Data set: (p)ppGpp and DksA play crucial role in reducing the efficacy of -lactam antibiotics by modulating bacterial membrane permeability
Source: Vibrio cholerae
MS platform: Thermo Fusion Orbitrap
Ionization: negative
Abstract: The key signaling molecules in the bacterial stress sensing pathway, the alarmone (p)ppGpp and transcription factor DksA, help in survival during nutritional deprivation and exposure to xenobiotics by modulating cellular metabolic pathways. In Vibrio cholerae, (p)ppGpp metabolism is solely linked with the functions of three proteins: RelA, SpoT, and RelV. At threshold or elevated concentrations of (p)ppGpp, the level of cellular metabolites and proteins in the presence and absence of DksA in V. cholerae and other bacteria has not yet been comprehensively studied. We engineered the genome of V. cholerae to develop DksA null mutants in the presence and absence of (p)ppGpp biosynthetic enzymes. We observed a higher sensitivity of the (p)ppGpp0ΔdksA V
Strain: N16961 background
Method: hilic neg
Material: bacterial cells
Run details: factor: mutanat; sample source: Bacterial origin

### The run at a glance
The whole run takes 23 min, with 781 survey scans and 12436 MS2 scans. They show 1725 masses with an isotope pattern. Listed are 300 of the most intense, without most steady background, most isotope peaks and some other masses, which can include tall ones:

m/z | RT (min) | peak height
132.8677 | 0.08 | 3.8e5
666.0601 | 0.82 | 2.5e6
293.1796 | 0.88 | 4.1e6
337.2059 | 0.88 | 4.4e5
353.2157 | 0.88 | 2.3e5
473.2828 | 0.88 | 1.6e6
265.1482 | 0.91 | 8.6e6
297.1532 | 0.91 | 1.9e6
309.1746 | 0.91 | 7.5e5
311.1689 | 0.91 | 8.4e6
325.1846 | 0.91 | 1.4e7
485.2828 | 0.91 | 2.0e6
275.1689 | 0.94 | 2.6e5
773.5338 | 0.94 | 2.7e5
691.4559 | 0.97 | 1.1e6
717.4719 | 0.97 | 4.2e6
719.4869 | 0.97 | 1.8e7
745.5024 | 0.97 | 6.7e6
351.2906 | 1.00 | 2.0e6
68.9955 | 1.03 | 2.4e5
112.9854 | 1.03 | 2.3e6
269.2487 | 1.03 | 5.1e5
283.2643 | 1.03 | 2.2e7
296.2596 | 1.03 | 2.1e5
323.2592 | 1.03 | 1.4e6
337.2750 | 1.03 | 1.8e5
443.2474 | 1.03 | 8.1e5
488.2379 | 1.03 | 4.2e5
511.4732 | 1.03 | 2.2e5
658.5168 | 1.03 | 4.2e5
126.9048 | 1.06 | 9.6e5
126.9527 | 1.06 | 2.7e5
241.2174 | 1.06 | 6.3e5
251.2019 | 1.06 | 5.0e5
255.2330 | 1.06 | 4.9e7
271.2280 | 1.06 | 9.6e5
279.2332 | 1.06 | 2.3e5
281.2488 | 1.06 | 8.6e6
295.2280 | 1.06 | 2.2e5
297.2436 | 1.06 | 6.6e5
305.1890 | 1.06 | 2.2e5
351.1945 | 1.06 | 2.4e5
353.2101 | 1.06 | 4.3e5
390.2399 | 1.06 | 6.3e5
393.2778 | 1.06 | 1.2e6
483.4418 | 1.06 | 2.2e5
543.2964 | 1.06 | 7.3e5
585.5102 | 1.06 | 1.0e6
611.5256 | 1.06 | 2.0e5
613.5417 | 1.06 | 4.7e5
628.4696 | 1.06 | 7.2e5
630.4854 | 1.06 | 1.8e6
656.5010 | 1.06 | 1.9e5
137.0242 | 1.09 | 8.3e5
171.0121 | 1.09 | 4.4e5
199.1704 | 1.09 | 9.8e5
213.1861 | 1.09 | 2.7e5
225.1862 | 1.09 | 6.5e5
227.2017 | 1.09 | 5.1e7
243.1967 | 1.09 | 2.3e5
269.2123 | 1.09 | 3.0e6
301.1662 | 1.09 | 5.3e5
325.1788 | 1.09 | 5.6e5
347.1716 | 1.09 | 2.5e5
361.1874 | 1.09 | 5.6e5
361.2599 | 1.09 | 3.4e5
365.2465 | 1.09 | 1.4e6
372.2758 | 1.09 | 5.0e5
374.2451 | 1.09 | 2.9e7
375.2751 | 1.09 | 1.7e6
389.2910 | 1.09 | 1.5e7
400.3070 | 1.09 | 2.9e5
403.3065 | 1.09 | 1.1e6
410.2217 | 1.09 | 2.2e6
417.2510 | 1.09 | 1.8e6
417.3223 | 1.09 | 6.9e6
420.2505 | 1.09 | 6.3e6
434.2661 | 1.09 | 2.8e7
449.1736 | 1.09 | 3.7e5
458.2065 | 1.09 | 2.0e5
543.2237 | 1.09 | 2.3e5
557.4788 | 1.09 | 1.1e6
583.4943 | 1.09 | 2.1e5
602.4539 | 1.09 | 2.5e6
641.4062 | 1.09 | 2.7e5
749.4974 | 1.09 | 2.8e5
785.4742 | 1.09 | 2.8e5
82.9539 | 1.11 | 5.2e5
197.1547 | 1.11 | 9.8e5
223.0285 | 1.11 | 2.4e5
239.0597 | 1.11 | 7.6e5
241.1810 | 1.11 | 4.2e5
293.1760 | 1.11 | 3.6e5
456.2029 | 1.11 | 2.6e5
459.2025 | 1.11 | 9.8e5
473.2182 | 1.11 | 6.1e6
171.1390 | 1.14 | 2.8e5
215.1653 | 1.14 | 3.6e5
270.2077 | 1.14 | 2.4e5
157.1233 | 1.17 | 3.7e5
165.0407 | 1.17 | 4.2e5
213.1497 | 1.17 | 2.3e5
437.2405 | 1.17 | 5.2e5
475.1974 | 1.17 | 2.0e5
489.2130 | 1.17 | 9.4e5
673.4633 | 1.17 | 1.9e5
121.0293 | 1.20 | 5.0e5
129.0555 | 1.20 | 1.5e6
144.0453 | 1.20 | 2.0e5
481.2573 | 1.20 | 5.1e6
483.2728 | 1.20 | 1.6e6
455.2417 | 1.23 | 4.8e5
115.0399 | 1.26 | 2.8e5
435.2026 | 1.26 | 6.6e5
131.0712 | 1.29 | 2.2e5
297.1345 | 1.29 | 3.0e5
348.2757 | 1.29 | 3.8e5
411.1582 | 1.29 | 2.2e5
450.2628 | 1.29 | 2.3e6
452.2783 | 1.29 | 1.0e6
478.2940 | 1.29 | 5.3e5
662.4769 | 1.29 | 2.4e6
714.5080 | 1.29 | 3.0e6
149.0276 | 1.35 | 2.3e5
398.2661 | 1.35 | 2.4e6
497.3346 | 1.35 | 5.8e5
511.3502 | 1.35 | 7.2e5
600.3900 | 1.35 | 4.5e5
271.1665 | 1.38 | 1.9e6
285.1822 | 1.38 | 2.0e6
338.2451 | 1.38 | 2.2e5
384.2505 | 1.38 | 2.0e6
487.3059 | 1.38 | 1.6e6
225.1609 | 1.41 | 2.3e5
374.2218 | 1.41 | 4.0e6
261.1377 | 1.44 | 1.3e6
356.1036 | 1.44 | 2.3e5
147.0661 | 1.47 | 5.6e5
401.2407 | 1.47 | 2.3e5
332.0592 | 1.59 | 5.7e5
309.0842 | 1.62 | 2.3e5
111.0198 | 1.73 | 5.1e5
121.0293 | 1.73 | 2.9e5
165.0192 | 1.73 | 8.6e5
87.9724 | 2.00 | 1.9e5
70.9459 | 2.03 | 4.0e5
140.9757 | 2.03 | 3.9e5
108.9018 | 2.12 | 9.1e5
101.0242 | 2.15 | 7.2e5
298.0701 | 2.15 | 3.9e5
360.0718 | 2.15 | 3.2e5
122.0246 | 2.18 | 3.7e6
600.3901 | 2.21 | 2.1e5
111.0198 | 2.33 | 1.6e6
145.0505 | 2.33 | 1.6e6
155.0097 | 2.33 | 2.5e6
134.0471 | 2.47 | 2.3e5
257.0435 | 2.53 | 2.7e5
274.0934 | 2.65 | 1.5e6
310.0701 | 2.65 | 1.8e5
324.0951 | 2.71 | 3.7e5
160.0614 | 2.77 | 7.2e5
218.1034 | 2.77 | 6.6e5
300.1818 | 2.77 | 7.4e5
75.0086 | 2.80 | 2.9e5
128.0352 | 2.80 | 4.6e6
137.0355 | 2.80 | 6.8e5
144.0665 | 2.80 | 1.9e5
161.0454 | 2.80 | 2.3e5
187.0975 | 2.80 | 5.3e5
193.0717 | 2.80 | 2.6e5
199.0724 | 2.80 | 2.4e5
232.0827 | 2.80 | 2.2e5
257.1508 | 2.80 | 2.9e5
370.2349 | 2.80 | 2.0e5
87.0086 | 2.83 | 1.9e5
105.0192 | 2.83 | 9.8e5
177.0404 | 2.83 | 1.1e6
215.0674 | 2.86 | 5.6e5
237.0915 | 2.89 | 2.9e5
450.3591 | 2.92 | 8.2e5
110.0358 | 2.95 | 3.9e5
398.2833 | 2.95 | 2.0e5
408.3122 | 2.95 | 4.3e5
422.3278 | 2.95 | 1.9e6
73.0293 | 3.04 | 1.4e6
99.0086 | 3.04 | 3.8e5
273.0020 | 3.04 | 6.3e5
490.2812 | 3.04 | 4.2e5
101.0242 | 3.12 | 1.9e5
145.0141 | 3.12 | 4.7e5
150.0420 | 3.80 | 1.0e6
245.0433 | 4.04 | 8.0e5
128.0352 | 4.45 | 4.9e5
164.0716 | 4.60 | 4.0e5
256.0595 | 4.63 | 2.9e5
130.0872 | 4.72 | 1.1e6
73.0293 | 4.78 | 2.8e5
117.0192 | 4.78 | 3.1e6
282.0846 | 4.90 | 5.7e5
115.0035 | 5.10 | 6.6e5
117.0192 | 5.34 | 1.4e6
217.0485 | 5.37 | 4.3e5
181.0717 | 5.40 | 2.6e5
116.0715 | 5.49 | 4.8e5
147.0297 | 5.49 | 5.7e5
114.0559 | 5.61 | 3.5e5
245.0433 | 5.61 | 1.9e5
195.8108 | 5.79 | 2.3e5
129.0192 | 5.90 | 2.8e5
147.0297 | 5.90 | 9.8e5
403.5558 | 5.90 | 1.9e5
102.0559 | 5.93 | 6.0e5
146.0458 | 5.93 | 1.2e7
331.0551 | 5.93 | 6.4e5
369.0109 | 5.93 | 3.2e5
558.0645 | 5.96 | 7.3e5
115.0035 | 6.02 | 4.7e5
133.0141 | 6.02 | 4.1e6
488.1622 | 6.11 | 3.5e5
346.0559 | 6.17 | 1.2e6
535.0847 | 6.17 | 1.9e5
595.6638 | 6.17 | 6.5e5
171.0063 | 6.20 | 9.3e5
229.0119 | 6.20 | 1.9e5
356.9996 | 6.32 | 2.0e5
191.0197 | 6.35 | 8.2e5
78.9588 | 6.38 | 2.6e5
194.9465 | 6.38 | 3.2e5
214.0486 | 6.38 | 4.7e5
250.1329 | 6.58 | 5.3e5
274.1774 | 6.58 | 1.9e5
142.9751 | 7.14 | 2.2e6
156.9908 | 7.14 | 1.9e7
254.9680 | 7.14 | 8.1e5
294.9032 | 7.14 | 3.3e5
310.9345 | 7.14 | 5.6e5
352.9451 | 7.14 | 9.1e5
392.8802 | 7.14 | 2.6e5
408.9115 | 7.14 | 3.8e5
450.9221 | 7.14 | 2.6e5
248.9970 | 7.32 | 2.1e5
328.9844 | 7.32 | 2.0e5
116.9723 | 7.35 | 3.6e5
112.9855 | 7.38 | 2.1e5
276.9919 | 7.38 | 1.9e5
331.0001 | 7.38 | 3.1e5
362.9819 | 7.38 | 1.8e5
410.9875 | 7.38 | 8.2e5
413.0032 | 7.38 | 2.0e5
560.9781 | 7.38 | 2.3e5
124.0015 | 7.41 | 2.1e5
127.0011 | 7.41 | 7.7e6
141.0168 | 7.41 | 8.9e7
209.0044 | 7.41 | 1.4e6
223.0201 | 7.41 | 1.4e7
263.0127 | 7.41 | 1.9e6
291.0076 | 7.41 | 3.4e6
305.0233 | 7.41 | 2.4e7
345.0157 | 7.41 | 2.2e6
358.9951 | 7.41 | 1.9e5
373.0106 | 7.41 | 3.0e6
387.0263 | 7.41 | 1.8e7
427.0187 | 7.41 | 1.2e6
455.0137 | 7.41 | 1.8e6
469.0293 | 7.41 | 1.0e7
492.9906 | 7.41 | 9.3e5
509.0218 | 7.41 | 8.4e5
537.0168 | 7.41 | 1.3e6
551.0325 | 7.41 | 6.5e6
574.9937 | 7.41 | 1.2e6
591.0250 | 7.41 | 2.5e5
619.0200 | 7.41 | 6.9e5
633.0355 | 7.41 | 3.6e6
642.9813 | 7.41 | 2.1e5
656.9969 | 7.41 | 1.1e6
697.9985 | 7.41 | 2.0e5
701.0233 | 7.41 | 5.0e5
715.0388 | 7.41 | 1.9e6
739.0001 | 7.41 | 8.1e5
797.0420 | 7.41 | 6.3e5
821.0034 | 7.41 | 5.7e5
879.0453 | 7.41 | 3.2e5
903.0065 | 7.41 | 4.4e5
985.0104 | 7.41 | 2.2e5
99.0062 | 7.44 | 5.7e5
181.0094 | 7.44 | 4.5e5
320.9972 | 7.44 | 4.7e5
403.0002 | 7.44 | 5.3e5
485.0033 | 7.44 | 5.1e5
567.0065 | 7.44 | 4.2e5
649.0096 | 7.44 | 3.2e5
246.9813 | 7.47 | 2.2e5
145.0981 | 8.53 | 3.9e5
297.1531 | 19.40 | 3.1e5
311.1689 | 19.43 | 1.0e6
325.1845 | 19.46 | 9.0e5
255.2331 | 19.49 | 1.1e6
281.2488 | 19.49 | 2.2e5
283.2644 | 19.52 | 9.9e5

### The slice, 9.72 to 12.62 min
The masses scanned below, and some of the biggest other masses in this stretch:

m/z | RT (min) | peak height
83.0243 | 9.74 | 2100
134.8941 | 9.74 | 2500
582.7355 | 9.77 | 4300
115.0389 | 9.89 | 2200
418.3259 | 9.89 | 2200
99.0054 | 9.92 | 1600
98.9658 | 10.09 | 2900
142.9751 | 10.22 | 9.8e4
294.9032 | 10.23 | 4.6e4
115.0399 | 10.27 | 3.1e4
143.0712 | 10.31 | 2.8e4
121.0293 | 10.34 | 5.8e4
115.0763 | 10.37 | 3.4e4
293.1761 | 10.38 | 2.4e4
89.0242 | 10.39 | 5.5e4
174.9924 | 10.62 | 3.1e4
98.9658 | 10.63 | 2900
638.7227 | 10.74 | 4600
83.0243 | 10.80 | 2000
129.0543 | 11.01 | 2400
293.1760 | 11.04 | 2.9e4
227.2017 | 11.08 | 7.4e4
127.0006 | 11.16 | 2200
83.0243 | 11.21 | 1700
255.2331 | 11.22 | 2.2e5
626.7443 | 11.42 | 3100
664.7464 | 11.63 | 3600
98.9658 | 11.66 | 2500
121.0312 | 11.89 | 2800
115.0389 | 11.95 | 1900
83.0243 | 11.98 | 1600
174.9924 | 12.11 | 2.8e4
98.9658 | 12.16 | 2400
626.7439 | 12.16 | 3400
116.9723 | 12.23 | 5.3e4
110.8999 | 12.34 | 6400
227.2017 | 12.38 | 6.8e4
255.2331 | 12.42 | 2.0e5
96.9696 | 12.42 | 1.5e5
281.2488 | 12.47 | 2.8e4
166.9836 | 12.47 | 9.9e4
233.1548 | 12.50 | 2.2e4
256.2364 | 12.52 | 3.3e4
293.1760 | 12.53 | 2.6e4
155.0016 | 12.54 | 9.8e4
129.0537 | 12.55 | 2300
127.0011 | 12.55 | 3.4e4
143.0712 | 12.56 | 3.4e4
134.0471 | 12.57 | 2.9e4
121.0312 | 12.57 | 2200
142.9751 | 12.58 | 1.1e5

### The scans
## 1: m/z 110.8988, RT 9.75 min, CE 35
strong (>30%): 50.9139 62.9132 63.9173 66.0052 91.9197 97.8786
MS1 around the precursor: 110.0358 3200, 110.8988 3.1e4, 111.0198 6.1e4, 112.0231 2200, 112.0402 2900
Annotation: Reads as inorganic or metal-containing ion. The spectrum may be mixed.

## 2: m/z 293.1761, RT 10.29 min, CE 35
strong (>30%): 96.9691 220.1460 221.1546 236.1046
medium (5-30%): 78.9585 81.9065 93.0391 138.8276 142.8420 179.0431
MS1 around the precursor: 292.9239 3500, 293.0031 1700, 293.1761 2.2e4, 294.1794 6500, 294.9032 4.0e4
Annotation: Ion formula C17H25O4-; adduct and structure open. This scan alone may not settle the call.
Peak assignments: 236.1046 C13H16O4-•; 221.1546 C14H21O2- (loss of C3H4O2); 220.1460 C14H20O2-•

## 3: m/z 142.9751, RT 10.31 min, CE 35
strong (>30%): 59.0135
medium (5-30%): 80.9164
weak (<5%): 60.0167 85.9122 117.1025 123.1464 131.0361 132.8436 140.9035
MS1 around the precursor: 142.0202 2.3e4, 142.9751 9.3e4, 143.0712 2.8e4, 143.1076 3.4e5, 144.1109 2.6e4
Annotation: Ion formula probably C2H4ClO5-. Another ion of the same compound would help confirm this. The spectrum may be mixed.

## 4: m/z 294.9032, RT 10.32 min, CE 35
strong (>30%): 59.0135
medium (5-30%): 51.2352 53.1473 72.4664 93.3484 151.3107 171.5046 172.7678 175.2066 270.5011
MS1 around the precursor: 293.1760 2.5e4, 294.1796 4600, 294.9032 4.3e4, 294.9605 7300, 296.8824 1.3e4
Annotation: Likely salt cluster ion: C4H6O8ClK2-. This scan alone may not settle the call.

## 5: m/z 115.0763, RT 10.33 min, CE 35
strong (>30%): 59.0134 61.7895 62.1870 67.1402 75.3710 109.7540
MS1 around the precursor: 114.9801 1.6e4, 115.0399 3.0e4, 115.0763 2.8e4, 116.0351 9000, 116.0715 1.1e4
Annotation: Ion formula C6H11O2-; adduct and structure open. This scan alone may not settle the call. Some main peaks are unassigned, so the spectrum may be mixed. The spectrum may be mixed.

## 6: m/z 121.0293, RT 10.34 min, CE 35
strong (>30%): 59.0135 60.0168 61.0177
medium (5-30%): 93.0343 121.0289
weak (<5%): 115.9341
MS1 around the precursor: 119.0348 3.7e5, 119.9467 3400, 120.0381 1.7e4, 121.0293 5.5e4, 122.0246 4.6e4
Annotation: Likely formula C7H6O2 ([M-H]-, ion C7H5O2-).

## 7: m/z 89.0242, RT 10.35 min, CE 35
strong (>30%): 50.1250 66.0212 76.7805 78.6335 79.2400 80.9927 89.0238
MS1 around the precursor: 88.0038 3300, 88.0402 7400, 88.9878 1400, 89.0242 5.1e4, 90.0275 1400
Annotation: Ion formula probably C3H5O3-. This scan alone may not settle the call. Some main peaks are unassigned, so the spectrum may be mixed.

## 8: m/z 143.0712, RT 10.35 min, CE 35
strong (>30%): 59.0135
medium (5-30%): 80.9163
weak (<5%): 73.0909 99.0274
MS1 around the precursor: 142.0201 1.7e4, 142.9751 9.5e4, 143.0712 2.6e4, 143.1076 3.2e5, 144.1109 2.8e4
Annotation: Likely formula C7H12O3 ([M-H]-, ion C7H11O3-). The spectrum may be mixed.
Peak assignments: 59.0135 C2H3O2- (loss of C5H8O)

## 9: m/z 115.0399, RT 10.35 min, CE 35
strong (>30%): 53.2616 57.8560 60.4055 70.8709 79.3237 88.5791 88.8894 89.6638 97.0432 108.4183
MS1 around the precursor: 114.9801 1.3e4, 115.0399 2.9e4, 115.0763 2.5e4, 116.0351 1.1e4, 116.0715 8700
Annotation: Ion formula probably C5H7O3-. This scan alone may not settle the call. Some main peaks are unassigned, so the spectrum may be mixed. The spectrum may be mixed.

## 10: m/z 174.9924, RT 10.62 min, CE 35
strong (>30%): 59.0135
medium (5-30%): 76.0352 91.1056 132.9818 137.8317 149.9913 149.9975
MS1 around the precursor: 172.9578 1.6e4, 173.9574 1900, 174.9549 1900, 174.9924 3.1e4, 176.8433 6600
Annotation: Losses from the precursor: C2H2O to 132.9818. No confident formula. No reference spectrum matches.

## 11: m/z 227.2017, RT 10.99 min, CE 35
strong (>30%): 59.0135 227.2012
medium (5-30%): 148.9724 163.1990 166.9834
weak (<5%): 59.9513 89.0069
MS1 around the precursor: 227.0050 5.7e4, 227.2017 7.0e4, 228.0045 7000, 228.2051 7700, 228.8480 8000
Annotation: Likely formula C14H28O2 ([M-H]-, ion C14H27O2-).
Peak assignments: 227.2012 C14H27O2- precursor; 59.0135 C2H3O2-
Candidates for C14H28O2 [M-H]-, with the chance of each: Dodecyl acetate, CCCCCCCCCCCCOC(C)=O 0.11; Myristic acid, CCCCCCCCCCCCCC(=O)O 0.10; other 0.79

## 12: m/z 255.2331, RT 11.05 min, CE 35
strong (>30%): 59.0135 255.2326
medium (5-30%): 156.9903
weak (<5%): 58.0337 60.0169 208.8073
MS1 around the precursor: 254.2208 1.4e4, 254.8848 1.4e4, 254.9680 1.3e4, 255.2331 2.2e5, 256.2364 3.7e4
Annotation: Likely formula C16H32O2 ([M-H]-, ion C16H31O2-).
Peak assignments: 255.2326 C16H31O2- precursor; 59.0135 C2H3O2-

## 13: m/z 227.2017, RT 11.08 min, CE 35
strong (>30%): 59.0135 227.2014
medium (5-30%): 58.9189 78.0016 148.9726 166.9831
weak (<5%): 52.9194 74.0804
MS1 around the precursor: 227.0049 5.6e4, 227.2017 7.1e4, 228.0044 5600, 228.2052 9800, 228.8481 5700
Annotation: Likely formula C14H28O2 ([M-H]-, ion C14H27O2-).
Peak assignments: 227.2014 C14H27O2- precursor; 59.0135 C2H3O2-
Candidates for C14H28O2 [M-H]-, with the chance of each: Dodecyl acetate, CCCCCCCCCCCCOC(C)=O 0.11; Myristic acid, CCCCCCCCCCCCCC(=O)O 0.10; other 0.79

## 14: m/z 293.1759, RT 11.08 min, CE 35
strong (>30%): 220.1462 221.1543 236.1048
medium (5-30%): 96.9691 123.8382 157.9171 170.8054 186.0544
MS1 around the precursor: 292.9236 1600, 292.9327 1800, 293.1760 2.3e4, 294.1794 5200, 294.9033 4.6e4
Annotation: Ion formula C17H25O4-; adduct and structure open.
Peak assignments: 236.1048 C13H16O4-•; 221.1543 C14H21O2- (loss of C3H4O2); 220.1462 C14H20O2-•

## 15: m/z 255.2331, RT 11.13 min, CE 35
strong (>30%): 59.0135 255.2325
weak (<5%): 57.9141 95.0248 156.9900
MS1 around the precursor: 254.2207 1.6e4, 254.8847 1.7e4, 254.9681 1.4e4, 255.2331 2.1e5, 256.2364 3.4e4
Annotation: Ion formula C16H31O2-; adduct and structure open.
Peak assignments: 255.2325 C16H31O2- precursor; 59.0135 C2H3O2-
Candidates for C16H32O2 [M-H]-, with the chance of each: tetradecan-2-yl acetate, CCCCCCCCCCCCC(C)OC(C)=O 0.06; Tetradecyl acetate, CCCCCCCCCCCCCCOC(C)=O 0.06; tetradecan-6-yl acetate, CCCCCCCCC(CCCCC)OC(C)=O 0.03; tetradecan-7-yl acetate, CCCCCCCC(CCCCCC)OC(C)=O 0.03; other 0.82

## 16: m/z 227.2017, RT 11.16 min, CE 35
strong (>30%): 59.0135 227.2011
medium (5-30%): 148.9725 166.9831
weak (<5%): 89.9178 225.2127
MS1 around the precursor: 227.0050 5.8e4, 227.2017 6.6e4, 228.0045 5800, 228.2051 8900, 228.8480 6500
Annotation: Likely formula C14H28O2 ([M-H]-, ion C14H27O2-).
Peak assignments: 227.2011 C14H27O2- precursor; 59.0135 C2H3O2-
Candidates for C14H28O2 [M-H]-, with the chance of each: Dodecyl acetate, CCCCCCCCCCCCOC(C)=O 0.11; Myristic acid, CCCCCCCCCCCCCC(=O)O 0.10; other 0.79

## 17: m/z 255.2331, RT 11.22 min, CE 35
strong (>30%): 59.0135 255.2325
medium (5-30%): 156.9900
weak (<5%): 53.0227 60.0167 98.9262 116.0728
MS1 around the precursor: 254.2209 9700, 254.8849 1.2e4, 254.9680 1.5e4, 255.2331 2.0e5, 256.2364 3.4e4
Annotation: Likely formula C16H32O2 ([M-H]-, ion C16H31O2-).
Peak assignments: 255.2325 C16H31O2- precursor; 59.0135 C2H3O2-

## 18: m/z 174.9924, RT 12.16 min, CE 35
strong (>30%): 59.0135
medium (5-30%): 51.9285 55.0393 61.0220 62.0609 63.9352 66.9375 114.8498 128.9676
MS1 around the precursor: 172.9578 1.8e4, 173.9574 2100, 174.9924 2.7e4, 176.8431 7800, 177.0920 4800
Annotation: No confident formula. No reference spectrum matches.

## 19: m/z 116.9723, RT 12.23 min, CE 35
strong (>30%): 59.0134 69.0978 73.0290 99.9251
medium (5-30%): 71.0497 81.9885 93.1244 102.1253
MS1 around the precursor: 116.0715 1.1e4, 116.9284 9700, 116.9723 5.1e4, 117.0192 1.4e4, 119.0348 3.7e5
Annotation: No confident formula. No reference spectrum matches.

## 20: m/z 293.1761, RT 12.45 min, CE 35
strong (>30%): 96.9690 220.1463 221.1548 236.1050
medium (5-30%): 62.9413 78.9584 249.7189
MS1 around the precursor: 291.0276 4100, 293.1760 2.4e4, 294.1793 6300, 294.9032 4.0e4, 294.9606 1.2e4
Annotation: Ion formula C17H25O4-; adduct and structure open.
Peak assignments: 236.1050 C13H16O4-•; 221.1548 C14H21O2- (loss of C3H4O2); 220.1463 C14H20O2-•

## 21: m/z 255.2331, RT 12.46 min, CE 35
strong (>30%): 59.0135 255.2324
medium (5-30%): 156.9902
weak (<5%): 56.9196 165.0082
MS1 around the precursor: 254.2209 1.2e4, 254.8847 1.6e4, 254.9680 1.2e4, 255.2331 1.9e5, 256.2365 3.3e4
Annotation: Likely formula C16H32O2 ([M-H]-, ion C16H31O2-).
Peak assignments: 255.2324 C16H31O2- precursor; 59.0135 C2H3O2-
Candidates for C16H32O2 [M-H]-, with the chance of each: tetradecan-2-yl acetate, CCCCCCCCCCCCC(C)OC(C)=O 0.05; Tetradecyl acetate, CCCCCCCCCCCCCCOC(C)=O 0.05; tetradecan-6-yl acetate, CCCCCCCCC(CCCCC)OC(C)=O 0.03; other 0.87

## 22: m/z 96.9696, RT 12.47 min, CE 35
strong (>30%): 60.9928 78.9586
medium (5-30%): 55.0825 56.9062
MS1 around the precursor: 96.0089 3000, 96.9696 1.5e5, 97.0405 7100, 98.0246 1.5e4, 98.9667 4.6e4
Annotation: Likely formula CH3ClO3 ([M-H]-, ion CH2ClO3-). This scan alone may not settle the call.
Peak assignments: 78.9586 CClO2- (loss of H2O); 60.9928 CHO3- (loss of HCl)
Candidates, with the chance of each: chloromethanetriol, OC(O)(O)Cl as [M-H]- 0.21; Carbonic acid, O=C(O)O as [M+Cl]- 0.06; other 0.73

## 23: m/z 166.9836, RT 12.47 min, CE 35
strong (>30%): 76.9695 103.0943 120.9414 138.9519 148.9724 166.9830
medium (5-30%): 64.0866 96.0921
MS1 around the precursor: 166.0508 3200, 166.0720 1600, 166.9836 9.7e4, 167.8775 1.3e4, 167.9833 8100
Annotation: Reads as inorganic or metal-containing ion.

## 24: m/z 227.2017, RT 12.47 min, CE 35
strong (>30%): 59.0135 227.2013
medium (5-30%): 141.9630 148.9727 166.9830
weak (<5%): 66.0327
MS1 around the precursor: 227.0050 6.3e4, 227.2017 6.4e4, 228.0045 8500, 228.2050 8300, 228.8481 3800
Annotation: Likely formula C14H28O2 ([M-H]-, ion C14H27O2-). Likely class: Fatty Acyls.
Peak assignments: 227.2013 C14H27O2- precursor; 59.0135 C2H3O2-
Candidates for C14H28O2 [M-H]-, with the chance of each: Dodecyl acetate, CCCCCCCCCCCCOC(C)=O 0.11; Myristic acid, CCCCCCCCCCCCCC(=O)O 0.10; other 0.79

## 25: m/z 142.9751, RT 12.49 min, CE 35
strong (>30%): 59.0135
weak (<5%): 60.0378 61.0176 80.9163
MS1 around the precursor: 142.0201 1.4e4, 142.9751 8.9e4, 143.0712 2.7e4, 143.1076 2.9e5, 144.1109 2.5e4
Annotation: Ion formula probably C2H4ClO5-. Another ion of the same compound would help confirm this. The spectrum may be mixed.

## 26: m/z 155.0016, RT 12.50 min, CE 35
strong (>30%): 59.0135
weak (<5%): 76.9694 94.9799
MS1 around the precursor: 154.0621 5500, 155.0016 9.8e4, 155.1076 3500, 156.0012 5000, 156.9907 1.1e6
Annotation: Ion formula probably C3H7O5S-. The call may need more than this one scan.
Peak assignments: 59.0135 C2H3O2- (loss of CH4O3S)
Candidates for C3H8O5S [M-H]-, with the chance of each: LLQ, O=S(=O)(O)CC(O)CO 0.45; 2,2-dihydroxypropane-1-sulfonic acid, CC(O)(O)CS(=O)(=O)O 0.03; other 0.52

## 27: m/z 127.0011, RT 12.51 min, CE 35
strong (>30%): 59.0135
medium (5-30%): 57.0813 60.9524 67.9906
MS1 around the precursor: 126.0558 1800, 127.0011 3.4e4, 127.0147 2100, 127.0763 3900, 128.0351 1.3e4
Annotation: Likely formula C3H6O4 ([M+Na-2H]-, ion C3H4NaO4-). Another ion of the same compound would help confirm this.
Peak assignments: 67.9906 C3O2-•; 59.0135 C2H3O2- (loss of CHNaO2)

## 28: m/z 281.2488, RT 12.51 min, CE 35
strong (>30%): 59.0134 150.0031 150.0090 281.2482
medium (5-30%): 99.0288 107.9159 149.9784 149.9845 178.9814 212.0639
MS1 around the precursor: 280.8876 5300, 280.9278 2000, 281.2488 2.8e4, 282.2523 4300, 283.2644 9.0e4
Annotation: Ion formula probably C18H33O2-. Some main peaks are unassigned, so the spectrum may be mixed.

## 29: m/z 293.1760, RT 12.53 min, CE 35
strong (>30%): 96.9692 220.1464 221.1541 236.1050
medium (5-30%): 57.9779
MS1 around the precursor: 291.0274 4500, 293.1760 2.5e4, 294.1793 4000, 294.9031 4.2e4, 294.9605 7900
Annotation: Ion formula C17H25O4-; adduct and structure open.
Peak assignments: 236.1050 C13H16O4-•; 221.1541 C14H21O2- (loss of C3H4O2); 220.1464 C14H20O2-•

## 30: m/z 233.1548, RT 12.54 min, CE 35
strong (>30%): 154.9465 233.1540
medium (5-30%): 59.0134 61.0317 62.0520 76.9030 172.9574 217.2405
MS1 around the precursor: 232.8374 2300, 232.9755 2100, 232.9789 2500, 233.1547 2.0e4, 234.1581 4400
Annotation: Ion formula probably C15H21O2-. This scan alone may not settle the call.

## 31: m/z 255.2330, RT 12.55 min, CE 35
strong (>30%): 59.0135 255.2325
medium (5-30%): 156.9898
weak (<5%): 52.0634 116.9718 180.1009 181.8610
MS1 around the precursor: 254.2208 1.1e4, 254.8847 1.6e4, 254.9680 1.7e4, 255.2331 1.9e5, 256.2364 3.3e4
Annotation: Likely formula C16H32O2 ([M-H]-, ion C16H31O2-).
Peak assignments: 255.2325 C16H31O2- precursor; 59.0135 C2H3O2-
Candidates for C16H32O2 [M-H]-, with the chance of each: Palmitic acid, CCCCCCCCCCCCCCCC(=O)O 0.35; Tetradecyl acetate, CCCCCCCCCCCCCCOC(C)=O 0.11; other 0.54

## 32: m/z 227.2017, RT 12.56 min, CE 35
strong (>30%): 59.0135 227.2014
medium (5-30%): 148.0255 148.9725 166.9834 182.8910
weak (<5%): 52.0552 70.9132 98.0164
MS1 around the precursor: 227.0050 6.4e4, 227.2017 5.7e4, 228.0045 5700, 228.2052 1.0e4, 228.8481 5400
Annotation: Likely formula C14H28O2 ([M-H]-, ion C14H27O2-). Likely class: Fatty Acyls.
Peak assignments: 227.2014 C14H27O2- precursor; 59.0135 C2H3O2-
Candidates for C14H28O2 [M-H]-, with the chance of each: Dodecyl acetate, CCCCCCCCCCCCOC(C)=O 0.11; Myristic acid, CCCCCCCCCCCCCC(=O)O 0.10; other 0.79

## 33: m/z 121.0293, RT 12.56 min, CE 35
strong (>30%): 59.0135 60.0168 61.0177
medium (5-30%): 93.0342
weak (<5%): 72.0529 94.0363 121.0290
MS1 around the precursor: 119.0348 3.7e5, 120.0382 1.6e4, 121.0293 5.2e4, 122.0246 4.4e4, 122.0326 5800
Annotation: Likely formula C7H6O2 ([M-H]-, ion C7H5O2-).

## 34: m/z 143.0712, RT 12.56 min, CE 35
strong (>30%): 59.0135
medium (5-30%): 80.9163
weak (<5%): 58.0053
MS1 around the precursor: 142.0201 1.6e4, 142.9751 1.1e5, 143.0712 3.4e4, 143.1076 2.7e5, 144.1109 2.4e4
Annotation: Likely formula C7H12O3 ([M-H]-, ion C7H11O3-). The spectrum may be mixed.
Peak assignments: 59.0135 C2H3O2- (loss of C5H8O)

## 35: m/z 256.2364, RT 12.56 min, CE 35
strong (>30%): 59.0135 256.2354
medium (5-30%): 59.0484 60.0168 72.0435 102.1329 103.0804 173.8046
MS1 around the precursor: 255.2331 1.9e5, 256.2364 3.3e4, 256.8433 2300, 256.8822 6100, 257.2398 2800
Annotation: Likely formula C16H32O2 ([M-H]-, ion C16H31O2-). The selected precursor is its M+1 isotope peak.

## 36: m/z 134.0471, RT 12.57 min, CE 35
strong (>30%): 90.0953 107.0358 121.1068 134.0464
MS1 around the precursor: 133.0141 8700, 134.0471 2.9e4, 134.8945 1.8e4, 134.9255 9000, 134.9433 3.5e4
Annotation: Ion formula C5H4N5-; adduct and structure open.

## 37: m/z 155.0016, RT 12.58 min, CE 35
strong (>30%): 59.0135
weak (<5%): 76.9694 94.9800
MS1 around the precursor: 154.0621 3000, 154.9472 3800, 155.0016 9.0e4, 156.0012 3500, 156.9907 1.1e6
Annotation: Ion formula probably C3H7O5S-. The call may need more than this one scan.
Peak assignments: 59.0135 C2H3O2- (loss of CH4O3S)
Candidates for C3H8O5S [M-H]-, with the chance of each: LLQ, O=S(=O)(O)CC(O)CO 0.45; 2,2-dihydroxypropane-1-sulfonic acid, CC(O)(O)CS(=O)(=O)O 0.03; other 0.52

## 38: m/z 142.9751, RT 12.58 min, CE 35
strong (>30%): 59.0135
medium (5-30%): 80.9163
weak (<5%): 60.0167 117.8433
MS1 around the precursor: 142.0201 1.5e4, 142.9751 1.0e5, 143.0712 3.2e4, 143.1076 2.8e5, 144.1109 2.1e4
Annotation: Ion formula probably C2H4ClO5-. Another ion of the same compound would help confirm this. The spectrum may be mixed.

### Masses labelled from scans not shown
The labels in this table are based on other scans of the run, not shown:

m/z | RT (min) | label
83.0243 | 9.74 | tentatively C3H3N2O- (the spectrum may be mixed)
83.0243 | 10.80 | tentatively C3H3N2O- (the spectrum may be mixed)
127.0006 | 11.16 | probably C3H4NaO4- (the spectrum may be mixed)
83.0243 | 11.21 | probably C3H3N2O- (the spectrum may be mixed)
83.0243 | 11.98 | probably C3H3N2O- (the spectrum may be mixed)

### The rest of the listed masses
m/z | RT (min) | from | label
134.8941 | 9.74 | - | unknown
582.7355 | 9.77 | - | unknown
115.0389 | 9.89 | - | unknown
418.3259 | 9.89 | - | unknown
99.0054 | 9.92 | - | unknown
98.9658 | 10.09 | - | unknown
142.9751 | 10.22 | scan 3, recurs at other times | tentatively C2H4ClO5- (the spectrum may be mixed) (perhaps background, or a peak's tail)
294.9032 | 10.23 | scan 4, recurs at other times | probably a salt cluster ion (perhaps background, or a peak's tail)
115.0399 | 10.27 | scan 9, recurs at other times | tentatively C5H7O3- (the spectrum may be mixed) (perhaps background, or a peak's tail)
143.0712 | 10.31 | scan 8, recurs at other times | probably C7H12O3 [M-H]- (the spectrum may be mixed) (perhaps background, or a peak's tail)
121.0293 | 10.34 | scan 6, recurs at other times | probably C7H6O2 [M-H]- (perhaps background, or a peak's tail)
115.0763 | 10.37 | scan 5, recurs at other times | probably C6H11O2- (the spectrum may be mixed) (perhaps background, or a peak's tail)
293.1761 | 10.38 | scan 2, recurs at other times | probably C17H25O4- (perhaps background, or a peak's tail)
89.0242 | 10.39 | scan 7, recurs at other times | tentatively C3H5O3- (the spectrum may be mixed) (perhaps background, or a peak's tail)
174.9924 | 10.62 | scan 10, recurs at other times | unknown (perhaps background, or a peak's tail)
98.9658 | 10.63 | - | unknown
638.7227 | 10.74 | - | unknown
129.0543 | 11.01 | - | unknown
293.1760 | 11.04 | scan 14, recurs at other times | C17H25O4- (perhaps background, or a peak's tail)
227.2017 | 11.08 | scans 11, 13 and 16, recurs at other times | probably C14H28O2 [M-H]- (perhaps background, or a peak's tail)
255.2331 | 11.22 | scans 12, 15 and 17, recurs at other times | probably C16H32O2 [M-H]- (perhaps background, or a peak's tail)
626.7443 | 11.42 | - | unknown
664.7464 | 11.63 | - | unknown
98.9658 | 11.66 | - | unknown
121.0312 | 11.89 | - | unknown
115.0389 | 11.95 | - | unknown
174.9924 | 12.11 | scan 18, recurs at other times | unknown (perhaps background, or a peak's tail)
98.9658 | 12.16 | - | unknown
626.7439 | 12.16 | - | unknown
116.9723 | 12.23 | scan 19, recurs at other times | unknown (perhaps background, or a peak's tail)
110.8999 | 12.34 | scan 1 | probably an inorganic or metal-containing ion
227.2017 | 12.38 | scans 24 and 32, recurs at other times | probably C14H28O2 [M-H]- (perhaps background, or a peak's tail)
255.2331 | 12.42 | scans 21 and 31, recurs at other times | probably C16H32O2 [M-H]- (perhaps background, or a peak's tail)
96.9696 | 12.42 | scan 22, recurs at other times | probably CH3ClO3 [M-H]- (perhaps background, or a peak's tail)
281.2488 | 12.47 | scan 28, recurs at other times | tentatively C18H33O2- (the spectrum may be mixed) (perhaps background, or a peak's tail)
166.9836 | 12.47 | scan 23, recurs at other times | probably an inorganic or metal-containing ion (perhaps background, or a peak's tail)
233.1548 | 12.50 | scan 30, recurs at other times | tentatively C15H21O2- (perhaps background, or a peak's tail)
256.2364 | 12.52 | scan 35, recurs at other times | perhaps an isotope peak of C16H31O2- (perhaps background, or a peak's tail)
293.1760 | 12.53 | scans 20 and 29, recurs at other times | C17H25O4- (perhaps background, or a peak's tail)
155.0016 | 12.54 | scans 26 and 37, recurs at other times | tentatively C3H7O5S- (perhaps background, or a peak's tail)
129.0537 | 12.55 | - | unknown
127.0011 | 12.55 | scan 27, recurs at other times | probably C3H6O4 [M+Na-2H]- (perhaps background, or a peak's tail)
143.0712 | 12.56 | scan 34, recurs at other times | probably C7H12O3 [M-H]- (the spectrum may be mixed) (perhaps background, or a peak's tail)
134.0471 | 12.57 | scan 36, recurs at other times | probably C5H4N5- (perhaps background, or a peak's tail)
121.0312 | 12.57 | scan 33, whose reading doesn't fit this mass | unknown
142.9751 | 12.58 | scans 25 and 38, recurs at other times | tentatively C2H4ClO5- (the spectrum may be mixed) (perhaps background, or a peak's tail)